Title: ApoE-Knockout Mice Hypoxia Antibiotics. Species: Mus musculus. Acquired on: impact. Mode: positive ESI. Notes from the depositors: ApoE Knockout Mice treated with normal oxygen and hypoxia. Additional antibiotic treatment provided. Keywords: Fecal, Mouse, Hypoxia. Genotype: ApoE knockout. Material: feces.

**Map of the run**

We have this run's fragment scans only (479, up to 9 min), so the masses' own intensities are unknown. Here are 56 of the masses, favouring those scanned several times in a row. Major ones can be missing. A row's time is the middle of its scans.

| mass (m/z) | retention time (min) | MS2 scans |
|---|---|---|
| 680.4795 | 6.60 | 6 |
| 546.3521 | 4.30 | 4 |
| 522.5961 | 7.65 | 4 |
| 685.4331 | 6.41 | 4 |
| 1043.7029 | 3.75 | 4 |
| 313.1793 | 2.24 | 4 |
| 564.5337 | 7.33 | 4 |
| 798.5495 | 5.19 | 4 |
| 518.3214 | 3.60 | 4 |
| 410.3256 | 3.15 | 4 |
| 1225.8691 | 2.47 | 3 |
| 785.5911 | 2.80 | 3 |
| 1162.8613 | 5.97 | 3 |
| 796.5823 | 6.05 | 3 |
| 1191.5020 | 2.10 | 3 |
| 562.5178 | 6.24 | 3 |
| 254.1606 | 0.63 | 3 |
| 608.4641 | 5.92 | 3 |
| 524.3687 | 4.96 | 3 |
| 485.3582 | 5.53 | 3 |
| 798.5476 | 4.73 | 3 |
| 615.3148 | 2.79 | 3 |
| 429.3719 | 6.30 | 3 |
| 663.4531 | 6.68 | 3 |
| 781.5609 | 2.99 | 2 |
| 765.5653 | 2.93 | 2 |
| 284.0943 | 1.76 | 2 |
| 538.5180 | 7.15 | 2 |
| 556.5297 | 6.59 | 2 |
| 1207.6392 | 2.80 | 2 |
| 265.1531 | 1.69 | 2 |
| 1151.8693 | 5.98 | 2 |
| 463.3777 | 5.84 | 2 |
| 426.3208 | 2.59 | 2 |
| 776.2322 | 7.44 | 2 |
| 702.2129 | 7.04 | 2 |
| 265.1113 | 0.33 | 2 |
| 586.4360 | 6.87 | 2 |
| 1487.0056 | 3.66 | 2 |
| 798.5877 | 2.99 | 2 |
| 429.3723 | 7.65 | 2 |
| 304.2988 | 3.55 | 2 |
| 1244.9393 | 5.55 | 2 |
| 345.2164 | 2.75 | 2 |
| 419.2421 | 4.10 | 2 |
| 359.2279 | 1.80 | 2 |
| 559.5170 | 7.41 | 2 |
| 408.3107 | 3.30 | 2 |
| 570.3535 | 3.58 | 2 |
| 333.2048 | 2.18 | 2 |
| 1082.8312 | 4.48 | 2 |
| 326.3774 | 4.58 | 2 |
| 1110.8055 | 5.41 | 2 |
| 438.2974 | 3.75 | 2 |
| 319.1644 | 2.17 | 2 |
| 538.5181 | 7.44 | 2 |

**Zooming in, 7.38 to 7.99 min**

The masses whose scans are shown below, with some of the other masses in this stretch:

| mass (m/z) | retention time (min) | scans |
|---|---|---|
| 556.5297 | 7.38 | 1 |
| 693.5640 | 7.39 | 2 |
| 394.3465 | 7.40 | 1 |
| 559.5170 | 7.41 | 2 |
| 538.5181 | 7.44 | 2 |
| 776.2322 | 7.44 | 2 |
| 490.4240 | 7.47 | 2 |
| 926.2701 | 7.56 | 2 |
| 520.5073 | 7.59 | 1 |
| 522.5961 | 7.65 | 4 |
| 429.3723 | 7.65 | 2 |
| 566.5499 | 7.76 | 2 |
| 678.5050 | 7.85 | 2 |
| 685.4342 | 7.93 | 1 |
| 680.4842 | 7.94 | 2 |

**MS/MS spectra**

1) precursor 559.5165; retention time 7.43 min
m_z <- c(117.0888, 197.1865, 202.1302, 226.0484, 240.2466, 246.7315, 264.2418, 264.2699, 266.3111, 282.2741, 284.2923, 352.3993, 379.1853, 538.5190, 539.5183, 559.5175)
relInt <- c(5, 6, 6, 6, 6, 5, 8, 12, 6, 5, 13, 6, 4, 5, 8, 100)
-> Ion formula C34H68N2NaO2+; adduct and structure open. Another ion of the same compound would help confirm this.

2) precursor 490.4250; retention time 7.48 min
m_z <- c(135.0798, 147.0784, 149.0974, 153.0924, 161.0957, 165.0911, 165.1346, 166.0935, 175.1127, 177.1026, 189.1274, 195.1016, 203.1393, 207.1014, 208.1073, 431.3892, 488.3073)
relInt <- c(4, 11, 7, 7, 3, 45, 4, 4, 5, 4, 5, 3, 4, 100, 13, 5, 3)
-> [M+NH4]+ of C31H52O3; a weak lead is alpha-TOCHOPHERYL ACETATE, CC(=O)Oc1c(C)c(C)c2c(c1C)CCC(C)(CCCC(C)CCCC(C)CCCC(C)C)O2 or something close to it. Estimated probability 0.54. Likely class: Prenol lipids. This scan alone may not settle the call.
Peaks: 207.1014 C12H15O3+; 189.1274 C13H17O+; 165.0911 C10H13O2+; 135.0798 C9H11O+

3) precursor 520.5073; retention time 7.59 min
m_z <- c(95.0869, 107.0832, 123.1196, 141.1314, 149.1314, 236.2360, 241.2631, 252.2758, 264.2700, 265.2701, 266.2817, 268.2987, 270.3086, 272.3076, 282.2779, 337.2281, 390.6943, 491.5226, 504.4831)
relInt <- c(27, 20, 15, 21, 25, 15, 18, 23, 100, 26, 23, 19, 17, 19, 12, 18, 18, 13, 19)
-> Tentative composition C34H66NO2+. Some main peaks are unassigned, so the spectrum may be mixed.

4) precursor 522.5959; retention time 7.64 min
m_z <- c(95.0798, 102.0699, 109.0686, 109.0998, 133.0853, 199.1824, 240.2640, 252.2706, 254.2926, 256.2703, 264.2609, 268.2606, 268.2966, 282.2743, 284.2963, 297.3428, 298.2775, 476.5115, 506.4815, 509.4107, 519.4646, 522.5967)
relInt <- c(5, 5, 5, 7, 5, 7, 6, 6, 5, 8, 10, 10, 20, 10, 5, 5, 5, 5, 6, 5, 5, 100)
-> Tentative composition C36H76N+. This scan alone may not settle the call.

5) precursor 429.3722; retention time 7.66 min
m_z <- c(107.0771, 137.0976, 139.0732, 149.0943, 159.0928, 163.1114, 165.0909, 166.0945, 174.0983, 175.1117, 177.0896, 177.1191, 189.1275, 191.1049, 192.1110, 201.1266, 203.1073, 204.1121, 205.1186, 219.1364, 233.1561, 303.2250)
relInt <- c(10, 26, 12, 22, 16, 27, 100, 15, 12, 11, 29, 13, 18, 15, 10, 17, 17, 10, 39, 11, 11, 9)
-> Ion formula C29H49O2+; adduct and structure open.

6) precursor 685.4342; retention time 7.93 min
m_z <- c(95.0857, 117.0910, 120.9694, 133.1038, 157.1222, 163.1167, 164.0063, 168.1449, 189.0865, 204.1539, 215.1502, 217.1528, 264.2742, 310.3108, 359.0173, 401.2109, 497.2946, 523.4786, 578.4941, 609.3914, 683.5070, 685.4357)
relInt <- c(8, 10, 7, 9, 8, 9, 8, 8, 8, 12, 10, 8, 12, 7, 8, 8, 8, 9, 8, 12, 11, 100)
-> Tentative composition C42H63NaO4P+. Another ion of the same compound would help confirm this.

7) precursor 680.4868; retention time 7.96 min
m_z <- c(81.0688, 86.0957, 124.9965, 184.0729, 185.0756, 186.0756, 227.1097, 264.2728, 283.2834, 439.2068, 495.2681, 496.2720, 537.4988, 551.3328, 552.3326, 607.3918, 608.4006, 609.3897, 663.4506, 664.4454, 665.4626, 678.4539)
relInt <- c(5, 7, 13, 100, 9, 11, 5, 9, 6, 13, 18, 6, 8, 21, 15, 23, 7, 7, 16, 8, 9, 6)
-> Small ions: 86.0957 C5H12N+. Formula: undetermined. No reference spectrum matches.

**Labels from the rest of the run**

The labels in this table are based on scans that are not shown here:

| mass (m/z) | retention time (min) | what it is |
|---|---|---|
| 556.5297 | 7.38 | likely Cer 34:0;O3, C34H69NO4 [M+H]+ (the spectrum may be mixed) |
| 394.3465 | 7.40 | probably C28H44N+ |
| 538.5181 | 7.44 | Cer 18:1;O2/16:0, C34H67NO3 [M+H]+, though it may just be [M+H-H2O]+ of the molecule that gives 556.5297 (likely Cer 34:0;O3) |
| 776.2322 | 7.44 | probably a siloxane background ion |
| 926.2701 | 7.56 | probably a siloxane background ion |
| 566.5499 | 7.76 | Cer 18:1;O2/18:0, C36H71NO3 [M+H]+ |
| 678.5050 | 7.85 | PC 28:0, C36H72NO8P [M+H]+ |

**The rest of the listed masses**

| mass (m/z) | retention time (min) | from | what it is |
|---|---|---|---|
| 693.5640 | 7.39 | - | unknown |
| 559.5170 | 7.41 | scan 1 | probably C34H68N2NaO2+ |
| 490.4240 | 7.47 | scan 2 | tentatively alpha-TOCHOPHERYL ACETATE or an isomer, C31H52O3 [M+NH4]+ |
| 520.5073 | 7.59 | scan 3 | tentatively C34H66NO2+ (the spectrum may be mixed) |
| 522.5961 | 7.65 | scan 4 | tentatively C36H76N+ |
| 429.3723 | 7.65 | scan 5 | probably C29H49O2+ |
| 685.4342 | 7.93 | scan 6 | tentatively C42H63NaO4P+ |
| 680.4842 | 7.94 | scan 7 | unknown |